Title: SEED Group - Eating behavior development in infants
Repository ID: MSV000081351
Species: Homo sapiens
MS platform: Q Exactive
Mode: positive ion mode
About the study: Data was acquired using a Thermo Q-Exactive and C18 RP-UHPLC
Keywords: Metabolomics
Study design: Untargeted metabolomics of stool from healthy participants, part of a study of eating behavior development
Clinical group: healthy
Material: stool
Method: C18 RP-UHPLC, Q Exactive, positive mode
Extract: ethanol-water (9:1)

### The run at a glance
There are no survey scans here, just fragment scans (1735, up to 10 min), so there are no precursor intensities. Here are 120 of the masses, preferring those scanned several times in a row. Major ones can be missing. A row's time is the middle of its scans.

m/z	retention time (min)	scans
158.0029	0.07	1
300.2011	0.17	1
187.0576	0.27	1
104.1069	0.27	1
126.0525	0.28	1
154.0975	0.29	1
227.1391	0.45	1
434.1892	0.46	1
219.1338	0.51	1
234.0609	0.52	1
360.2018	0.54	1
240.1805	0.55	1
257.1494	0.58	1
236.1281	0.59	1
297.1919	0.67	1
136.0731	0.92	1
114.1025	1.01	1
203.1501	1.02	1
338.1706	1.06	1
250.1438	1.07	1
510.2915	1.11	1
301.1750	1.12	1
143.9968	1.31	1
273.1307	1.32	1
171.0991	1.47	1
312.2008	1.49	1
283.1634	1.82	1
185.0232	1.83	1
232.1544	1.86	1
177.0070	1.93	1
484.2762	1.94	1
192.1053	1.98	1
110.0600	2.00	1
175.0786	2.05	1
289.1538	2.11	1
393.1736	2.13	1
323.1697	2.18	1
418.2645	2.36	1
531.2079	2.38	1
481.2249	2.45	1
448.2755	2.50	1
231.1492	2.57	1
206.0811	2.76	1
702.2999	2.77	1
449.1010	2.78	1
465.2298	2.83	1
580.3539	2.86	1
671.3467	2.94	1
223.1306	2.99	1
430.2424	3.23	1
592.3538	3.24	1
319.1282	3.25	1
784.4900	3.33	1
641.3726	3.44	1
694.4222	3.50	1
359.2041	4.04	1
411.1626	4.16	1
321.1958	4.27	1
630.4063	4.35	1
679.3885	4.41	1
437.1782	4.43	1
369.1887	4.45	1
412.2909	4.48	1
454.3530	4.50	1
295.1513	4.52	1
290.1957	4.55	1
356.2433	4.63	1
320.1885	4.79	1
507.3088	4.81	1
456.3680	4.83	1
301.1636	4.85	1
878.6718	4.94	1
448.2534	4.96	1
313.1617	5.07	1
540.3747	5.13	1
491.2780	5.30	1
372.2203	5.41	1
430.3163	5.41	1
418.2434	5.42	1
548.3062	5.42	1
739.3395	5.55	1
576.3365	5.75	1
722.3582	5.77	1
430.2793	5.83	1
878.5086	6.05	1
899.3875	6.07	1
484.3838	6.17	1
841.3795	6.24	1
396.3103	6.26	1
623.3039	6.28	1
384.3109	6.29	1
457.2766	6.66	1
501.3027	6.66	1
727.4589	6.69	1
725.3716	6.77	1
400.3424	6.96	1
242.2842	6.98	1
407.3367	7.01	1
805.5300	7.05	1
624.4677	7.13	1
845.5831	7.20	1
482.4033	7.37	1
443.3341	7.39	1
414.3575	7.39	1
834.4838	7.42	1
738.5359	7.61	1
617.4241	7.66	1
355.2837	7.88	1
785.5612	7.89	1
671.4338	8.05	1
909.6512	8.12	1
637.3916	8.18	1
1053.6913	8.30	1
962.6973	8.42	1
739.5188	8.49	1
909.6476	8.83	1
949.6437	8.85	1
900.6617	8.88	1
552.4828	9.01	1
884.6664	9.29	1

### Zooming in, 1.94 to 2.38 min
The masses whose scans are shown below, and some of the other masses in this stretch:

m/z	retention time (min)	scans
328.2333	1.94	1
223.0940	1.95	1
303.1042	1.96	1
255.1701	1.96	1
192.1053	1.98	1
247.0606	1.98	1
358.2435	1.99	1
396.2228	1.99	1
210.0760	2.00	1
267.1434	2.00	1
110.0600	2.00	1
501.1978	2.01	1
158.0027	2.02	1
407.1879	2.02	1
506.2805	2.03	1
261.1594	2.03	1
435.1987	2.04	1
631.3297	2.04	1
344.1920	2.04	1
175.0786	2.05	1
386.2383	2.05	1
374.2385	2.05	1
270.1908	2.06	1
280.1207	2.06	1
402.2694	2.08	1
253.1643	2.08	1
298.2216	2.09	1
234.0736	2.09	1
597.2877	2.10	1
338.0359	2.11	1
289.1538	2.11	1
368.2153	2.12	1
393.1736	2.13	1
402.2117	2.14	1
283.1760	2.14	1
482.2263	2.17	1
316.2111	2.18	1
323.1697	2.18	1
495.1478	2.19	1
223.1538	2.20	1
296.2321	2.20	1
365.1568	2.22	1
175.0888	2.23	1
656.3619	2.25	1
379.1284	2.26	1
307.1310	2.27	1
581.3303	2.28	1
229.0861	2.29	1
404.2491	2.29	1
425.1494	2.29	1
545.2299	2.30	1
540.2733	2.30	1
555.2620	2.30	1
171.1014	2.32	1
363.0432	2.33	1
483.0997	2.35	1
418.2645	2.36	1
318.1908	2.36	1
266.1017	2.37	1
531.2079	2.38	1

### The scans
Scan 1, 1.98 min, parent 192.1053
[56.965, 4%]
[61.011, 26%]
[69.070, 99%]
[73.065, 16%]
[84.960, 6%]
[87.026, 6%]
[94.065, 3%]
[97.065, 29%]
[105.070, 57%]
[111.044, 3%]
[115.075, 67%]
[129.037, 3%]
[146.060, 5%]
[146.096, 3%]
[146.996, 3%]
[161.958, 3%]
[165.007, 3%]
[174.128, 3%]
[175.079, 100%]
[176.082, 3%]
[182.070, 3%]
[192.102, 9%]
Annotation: Assigned ions: 175.079 C8H15O2S+, 115.075 C6H11O2+, 105.070 C8H9+, 69.070 C5H9+. The ion is C8H18NO2S+.

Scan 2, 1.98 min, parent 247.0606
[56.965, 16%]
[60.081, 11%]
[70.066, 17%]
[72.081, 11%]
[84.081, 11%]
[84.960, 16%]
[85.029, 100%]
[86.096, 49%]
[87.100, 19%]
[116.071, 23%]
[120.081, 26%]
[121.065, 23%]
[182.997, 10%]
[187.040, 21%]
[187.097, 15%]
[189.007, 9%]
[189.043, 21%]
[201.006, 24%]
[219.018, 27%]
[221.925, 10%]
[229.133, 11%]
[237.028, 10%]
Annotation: Mass differences fit C2H4O2 to 187.040. Low-mass fragments fit 116.071 C5H10NO2+, 86.096 C5H12N+, 85.029 C4H5O2+, 72.081 C4H10N+, 70.066 C4H8N+. Often a marker: 86.096 (leucine or isoleucine immonium), 85.029 (the acylcarnitine marker), 70.066 (proline immonium); isomers are possible. No formula scored well. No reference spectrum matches.

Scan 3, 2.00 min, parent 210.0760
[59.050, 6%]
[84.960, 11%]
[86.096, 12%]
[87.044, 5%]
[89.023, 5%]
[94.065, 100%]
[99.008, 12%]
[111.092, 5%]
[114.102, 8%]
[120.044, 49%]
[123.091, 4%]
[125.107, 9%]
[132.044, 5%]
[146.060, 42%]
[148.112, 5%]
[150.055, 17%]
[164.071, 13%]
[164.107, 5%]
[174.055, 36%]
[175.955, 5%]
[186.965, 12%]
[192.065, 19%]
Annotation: Fragments: 192.065 C10H10NO3+, 174.055 C10H8NO2+, 150.055 C8H8NO2+, 146.060 C9H8NO+, 120.044 C7H6NO+, 94.065 C6H8N+. Likely formula C10H11NO4 ([M+H]+, ion C10H12NO4+).
Structure candidates for C10H11NO4 [M+H]+, most likely first: 4-anilino-3-hydroxy-4-oxobutanoic acid, O=C(O)CC(O)C(=O)Nc1ccccc1: 23% | Nc1ccccc1C(=O)CC(O)C(=O)O (in silico): 12% | not listed: 65%

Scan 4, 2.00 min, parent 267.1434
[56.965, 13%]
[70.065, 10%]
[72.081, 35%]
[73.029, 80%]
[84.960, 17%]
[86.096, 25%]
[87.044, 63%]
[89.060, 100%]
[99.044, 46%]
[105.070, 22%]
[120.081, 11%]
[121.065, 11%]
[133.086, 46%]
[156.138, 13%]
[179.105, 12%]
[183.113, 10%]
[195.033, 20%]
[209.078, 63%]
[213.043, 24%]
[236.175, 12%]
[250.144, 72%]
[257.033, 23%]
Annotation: Low-mass fragments fit 89.060 C4H9O2+, 87.044 C4H7O2+, 86.096 C5H12N+, 73.029 C3H5O2+, 72.081 C4H10N+. Often a marker: 89.060 (polyethylene glycol unit), 86.096 (leucine or isoleucine immonium); isomers are possible. No formula scored well. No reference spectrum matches.

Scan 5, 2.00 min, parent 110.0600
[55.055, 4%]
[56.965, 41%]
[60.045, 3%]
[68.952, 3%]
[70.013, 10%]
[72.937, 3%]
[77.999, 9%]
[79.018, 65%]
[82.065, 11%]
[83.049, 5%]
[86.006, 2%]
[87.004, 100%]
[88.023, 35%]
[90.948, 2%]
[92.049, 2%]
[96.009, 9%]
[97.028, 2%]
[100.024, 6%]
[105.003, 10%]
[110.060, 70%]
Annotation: Mass differences fit CO to 82.065, CH5N to 79.018. The ion is C6H8NO+. May be an in-source fragment. Much of the strong signal is not assigned to this ion.

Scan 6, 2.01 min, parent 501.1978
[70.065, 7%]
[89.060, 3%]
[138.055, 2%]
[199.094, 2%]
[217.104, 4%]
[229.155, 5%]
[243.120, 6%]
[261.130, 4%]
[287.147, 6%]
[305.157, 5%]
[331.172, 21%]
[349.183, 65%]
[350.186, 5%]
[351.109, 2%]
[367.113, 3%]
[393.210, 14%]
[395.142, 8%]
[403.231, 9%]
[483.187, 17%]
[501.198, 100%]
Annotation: Mass differences fit H2O to 483.187. Low-mass fragments fit 70.065 C4H8N+. Formula candidates: C19H34N4NaO8S+, score 0.12. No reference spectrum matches.

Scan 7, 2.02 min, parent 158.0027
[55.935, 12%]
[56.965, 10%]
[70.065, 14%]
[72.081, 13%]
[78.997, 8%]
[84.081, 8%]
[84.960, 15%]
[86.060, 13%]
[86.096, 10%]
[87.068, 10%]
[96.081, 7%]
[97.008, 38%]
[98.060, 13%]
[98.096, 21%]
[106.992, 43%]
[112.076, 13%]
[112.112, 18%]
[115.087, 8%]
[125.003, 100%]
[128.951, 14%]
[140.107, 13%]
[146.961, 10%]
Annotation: No formula scored well. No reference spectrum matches.

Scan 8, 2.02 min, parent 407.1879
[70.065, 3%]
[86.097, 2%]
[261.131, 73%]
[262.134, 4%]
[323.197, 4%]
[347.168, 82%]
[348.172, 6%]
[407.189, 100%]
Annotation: Mass differences fit C2H4O2 to 347.168, C6H10O4 to 261.131. Likely formula C16H32O10 ([M+Na]+, ion C16H32NaO10+). This scan alone may not settle the call.

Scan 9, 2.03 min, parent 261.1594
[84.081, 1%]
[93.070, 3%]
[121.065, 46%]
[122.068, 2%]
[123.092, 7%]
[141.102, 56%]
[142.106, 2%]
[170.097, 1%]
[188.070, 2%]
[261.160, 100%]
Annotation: Assigned product ions: 141.102 C7H13N2O+, 123.092 C7H11N2+, 121.065 C8H9O+, 93.070 C7H9+. The ion is C15H21N2O2+.

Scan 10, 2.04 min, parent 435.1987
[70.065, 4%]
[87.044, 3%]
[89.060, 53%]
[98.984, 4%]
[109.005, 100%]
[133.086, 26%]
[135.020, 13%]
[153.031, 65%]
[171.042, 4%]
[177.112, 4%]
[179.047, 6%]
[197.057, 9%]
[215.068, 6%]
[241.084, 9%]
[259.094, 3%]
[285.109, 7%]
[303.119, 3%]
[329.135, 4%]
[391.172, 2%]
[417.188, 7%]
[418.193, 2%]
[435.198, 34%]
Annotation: Formula candidates: C16H36O11P+, score 0.53; C21H32NaO8+, score 0.28. If right, neutral C16H35O11P, [M+H]+. Under C16H36O11P+: assigned ions: 241.084 C8H18O6P+, 197.057 C6H14O5P+, 153.031 C4H10O4P+, 135.020 C4H8O3P+, 109.005 C2H6O3P+, 89.060 C4H9O2+. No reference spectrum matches.

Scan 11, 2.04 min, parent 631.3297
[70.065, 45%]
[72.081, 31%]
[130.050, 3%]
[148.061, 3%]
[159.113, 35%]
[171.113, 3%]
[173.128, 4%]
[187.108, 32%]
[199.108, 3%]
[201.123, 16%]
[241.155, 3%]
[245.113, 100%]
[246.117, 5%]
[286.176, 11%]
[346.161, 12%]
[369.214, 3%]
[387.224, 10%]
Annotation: Fragments: 245.113 C10H17N2O5+, 201.123 C9H17N2O3+, 187.108 C8H15N2O3+, 159.113 C7H15N2O2+, 72.081 C4H10N+, 70.065 C4H8N+. Likely formula C27H46N6O11 ([M+H]+, ion C27H47N6O11+).

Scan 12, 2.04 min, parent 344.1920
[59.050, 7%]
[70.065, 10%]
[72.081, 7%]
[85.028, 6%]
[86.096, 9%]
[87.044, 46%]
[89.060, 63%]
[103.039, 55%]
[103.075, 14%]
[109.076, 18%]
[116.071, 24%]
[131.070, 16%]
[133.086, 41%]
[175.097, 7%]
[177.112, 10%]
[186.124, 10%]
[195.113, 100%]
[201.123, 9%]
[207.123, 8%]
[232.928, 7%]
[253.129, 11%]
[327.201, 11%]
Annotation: Mass differences fit C3H9NO2 to 253.129. Tentative composition C13H30NO9+. This scan alone may not settle the call.

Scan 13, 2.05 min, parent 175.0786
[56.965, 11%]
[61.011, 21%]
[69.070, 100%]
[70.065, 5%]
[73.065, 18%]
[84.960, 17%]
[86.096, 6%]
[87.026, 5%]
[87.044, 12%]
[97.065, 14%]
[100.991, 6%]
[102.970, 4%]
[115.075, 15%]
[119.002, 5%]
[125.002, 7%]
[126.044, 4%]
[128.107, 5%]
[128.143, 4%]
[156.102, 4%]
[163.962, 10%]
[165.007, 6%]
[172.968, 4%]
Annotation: The ion is C8H15O2S+. Another ion of the same compound would help confirm this.

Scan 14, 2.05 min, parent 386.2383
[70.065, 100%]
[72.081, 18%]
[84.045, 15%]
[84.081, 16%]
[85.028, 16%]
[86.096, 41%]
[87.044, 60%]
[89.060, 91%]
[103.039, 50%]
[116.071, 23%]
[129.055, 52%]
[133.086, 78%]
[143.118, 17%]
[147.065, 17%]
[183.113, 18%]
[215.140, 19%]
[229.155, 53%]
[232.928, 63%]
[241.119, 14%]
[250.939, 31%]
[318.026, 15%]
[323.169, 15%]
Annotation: The ion is C16H36NO9+. This scan alone may not settle the call.

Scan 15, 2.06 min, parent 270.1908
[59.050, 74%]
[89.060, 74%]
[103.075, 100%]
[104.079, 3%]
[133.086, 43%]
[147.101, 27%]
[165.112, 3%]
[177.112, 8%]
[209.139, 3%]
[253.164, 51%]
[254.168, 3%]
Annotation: Fragments: 103.075 C5H11O2+, 89.060 C4H9O2+. 2,5,8,11,14-Pentaoxahexadecan-16-ol, COCCOCCOCCOCCOCCO; C11H24O6, [M+NH4]+. No standard was run.
Structure candidates for C11H24O6 [M+NH4]+, most likely first: 2,5,8,11,14-Pentaoxahexadecan-16-ol, COCCOCCOCCOCCOCCO: 93% | not listed: 7%

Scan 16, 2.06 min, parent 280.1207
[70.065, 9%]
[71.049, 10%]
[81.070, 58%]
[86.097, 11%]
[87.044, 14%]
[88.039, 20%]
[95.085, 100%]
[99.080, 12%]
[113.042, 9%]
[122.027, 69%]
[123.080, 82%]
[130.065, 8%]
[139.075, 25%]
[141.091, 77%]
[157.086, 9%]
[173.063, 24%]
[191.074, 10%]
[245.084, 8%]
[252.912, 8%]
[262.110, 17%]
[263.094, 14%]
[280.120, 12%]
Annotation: Fragments: 123.080 C8H11O+, 95.085 C7H11+. Tentative composition C11H22NO5S+.
Structure candidates for C11H21NO5S [M+H]+, most likely first: CCCC(O)CC(CC(=O)O)SCC(N)C(=O)O (in silico): 8% | CCCCC(O)C(CC(=O)O)SCC(N)C(=O)O (in silico): 3% | not listed: 89%

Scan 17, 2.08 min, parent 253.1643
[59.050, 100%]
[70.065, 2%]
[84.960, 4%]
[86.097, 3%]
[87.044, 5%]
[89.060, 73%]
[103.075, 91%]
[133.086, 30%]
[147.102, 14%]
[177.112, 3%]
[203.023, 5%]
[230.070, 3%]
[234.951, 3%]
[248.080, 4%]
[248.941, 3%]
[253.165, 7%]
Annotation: Elutes with scan 15, and the two masses fit one molecule, C11H24O6, as [M+NH4]+ there and [M+H]+ here. Fragment formulas: 103.075 C5H11O2+, 89.060 C4H9O2+, 59.050 C3H7O+. [M+H]+ of C11H24O6. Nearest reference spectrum 2,5,8,11,14-Pentaoxahexadecan-16-ol, O(CCOCCOC)CCOCCOCCO; the fit is partial, so an isomer is as likely.

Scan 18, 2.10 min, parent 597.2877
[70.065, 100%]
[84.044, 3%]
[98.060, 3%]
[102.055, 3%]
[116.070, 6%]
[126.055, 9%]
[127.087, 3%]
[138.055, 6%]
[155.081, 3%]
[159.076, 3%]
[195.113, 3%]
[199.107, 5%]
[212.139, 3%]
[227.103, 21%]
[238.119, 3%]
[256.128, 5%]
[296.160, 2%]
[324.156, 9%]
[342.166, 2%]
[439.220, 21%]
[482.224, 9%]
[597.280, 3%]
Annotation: Fragment formulas: 482.224 C21H32N5O8+, 324.156 C15H22N3O5+, 227.103 C10H15N2O4+, 138.055 C7H8NO2+, 126.055 C6H8NO2+, 70.065 C4H8N+. Likely formula C26H40N6O10 ([M+H]+, ion C26H41N6O10+). Class: Polypeptides.

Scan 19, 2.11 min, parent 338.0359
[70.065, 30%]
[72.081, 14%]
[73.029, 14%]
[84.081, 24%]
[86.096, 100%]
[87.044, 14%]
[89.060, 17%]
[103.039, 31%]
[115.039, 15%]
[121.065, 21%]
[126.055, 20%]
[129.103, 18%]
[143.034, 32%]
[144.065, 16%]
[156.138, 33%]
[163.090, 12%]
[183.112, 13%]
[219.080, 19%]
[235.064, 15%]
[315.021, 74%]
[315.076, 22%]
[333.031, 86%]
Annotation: Low-mass fragments fit 126.055 C6H8NO2+, 103.039 C4H7O3+, 86.096 C5H12N+, 84.081 C5H10N+, 70.065 C4H8N+. Often a marker: 86.096 (leucine or isoleucine immonium), 84.081 (lysine or pipecolate immonium), 70.065 (proline immonium); isomers are possible. No formula scored well. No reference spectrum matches.

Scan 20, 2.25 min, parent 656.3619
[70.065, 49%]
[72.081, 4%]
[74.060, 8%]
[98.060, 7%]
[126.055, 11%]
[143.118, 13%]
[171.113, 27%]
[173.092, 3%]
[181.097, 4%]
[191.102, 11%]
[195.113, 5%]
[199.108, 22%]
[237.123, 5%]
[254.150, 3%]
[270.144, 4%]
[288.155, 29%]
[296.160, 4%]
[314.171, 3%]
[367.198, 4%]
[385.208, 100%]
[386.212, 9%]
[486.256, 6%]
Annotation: Peaks explained: 288.155 C12H22N3O5+, 199.108 C9H15N2O3+, 171.113 C8H15N2O2+, 70.065 C4H8N+. Likely formula C29H49N7O10 ([M+H]+, ion C29H50N7O10+).
Structure candidates for C29H49N7O10 [M+H]+, most likely first: CC(N)C(=O)NC(C(=O)NC(C(=O)N1CCCC1C(=O)N1CCCC1C(=O)NC(C(=O)NC(C)C(=O)O)C(C)O)C(C)O)C(C)C (in silico): 15% | not listed: 85%

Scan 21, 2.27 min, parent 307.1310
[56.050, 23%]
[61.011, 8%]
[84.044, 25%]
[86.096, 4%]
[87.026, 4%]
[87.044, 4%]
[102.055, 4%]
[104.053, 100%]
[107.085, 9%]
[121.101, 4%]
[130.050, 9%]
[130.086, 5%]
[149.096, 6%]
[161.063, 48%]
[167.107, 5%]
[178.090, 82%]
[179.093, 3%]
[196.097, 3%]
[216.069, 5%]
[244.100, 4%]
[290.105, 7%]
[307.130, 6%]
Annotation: Peaks explained: 178.090 C7H16NO2S+, 161.063 C7H13O2S+, 104.053 C4H10NS+. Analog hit: gamma-Glutamylmethionine | CSCCC(NC(=O)CCC(N)C(=O)O)C(=O)O | [M+H]+ | delta +28.0313 | +C2H4. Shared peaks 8, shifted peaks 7. Likely C12H22N2O5S, observed as [M+H]+. The scaffold is a hypothesis.

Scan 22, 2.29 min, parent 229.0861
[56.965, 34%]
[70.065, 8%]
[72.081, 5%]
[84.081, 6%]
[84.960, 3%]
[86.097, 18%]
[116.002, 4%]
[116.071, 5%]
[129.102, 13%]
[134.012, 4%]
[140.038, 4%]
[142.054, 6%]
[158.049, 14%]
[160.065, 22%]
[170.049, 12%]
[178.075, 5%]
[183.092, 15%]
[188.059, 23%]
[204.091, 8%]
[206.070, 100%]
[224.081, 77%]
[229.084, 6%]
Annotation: Likely calcium adduct ion: CaC8H17N2O3+.

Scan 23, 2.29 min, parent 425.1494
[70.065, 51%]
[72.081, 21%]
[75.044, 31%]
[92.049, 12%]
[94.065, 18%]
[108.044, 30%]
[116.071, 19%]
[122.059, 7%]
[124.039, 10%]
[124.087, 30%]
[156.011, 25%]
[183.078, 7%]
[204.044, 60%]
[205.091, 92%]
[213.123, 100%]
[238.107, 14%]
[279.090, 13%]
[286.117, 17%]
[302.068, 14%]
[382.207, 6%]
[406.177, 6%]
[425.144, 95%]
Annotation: Low-mass fragments fit 124.087 C6H10N3+, 108.044 C6H6NO+, 75.044 C3H7O2+, 72.081 C4H10N+, 70.065 C4H8N+. Often a marker: 70.065 (proline immonium); isomers are possible. Formula candidates: C18H25N4O6S+, score 0.20. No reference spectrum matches.

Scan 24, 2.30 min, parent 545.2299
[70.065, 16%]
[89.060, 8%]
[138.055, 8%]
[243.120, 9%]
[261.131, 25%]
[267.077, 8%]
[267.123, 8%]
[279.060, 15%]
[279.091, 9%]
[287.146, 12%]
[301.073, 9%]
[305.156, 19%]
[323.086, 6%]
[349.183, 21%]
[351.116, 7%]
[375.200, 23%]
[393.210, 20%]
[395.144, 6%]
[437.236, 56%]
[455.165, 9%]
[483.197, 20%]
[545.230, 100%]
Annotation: Low-mass fragments fit 138.055 C7H8NO2+, 89.060 C4H9O2+, 70.065 C4H8N+. Often a marker: 70.065 (proline immonium); isomers are possible. No formula scored well. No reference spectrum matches.

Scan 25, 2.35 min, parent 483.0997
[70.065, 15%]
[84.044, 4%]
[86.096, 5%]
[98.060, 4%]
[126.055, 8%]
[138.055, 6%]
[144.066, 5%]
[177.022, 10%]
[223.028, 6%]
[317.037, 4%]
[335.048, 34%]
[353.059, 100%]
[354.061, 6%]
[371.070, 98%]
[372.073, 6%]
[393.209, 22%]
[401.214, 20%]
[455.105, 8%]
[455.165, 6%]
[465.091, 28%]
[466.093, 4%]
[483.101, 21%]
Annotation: Mass differences fit H2O to 465.091. Low-mass fragments fit 138.055 C7H8NO2+, 70.065 C4H8N+. Formula candidates: C21H20N2NaO10+, score 0.12; C27H19N2O5S+, score 0.11. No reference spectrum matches.

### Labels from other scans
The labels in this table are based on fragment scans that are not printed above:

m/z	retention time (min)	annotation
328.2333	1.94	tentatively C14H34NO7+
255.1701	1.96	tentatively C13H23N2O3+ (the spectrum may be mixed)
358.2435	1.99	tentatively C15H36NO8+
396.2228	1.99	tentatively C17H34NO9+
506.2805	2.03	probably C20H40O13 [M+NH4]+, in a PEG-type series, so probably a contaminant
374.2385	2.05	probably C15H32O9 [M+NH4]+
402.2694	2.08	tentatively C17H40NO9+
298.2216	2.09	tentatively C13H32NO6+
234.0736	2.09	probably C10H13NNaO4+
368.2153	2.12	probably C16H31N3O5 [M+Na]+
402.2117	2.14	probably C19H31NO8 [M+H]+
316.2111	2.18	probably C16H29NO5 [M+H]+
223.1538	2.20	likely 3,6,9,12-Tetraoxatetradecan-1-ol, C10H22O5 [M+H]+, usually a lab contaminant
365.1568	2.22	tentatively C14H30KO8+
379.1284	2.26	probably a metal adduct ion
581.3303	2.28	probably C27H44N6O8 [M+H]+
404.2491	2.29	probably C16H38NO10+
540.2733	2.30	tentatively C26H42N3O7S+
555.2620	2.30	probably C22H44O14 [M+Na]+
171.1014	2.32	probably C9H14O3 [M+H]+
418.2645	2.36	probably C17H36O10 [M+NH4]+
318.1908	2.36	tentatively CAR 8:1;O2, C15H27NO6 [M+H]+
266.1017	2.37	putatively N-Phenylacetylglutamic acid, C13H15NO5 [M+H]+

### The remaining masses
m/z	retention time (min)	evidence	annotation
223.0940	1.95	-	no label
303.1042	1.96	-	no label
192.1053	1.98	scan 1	C8H18NO2S+
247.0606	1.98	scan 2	no label
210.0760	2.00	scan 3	probably C10H11NO4 [M+H]+
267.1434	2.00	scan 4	no label
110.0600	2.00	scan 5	probably C6H8NO+ (the spectrum may be mixed)
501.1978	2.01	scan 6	no label
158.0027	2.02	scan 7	no label
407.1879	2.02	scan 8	probably C16H32O10 [M+Na]+
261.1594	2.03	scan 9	C15H21N2O2+
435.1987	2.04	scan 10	no label
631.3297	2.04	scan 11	probably C27H46N6O11 [M+H]+
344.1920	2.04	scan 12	tentatively C13H30NO9+
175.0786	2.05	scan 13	probably C8H15O2S+
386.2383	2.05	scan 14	probably C16H36NO9+
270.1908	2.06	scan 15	2,5,8,11,14-Pentaoxahexadecan-16-ol, C11H24O6 [M+NH4]+, usually a lab contaminant
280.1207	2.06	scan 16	tentatively C11H22NO5S+
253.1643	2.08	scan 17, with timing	probably [M+H]+ of the molecule that gives 270.1908 (2,5,8,11,14-Pentaoxahexadecan-16-ol), usually a lab contaminant
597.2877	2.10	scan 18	probably C26H40N6O10 [M+H]+
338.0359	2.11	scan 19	no label
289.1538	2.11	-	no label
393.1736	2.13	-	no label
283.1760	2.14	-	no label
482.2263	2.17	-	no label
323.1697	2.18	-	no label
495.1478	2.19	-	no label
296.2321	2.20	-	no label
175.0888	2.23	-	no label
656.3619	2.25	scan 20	probably C29H49N7O10 [M+H]+
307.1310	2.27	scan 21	probably C12H22N2O5S [M+H]+
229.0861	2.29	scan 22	probably a calcium adduct ion
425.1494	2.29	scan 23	no label
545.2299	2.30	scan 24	no label
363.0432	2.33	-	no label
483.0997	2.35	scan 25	no label
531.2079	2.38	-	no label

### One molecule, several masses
- At 2.06 min, 2 masses probably come from one molecule, 2,5,8,11,14-Pentaoxahexadecan-16-ol (C11H24O6), usually a lab contaminant: 270.1908 [M+NH4]+ and 253.1643 [M+H]+.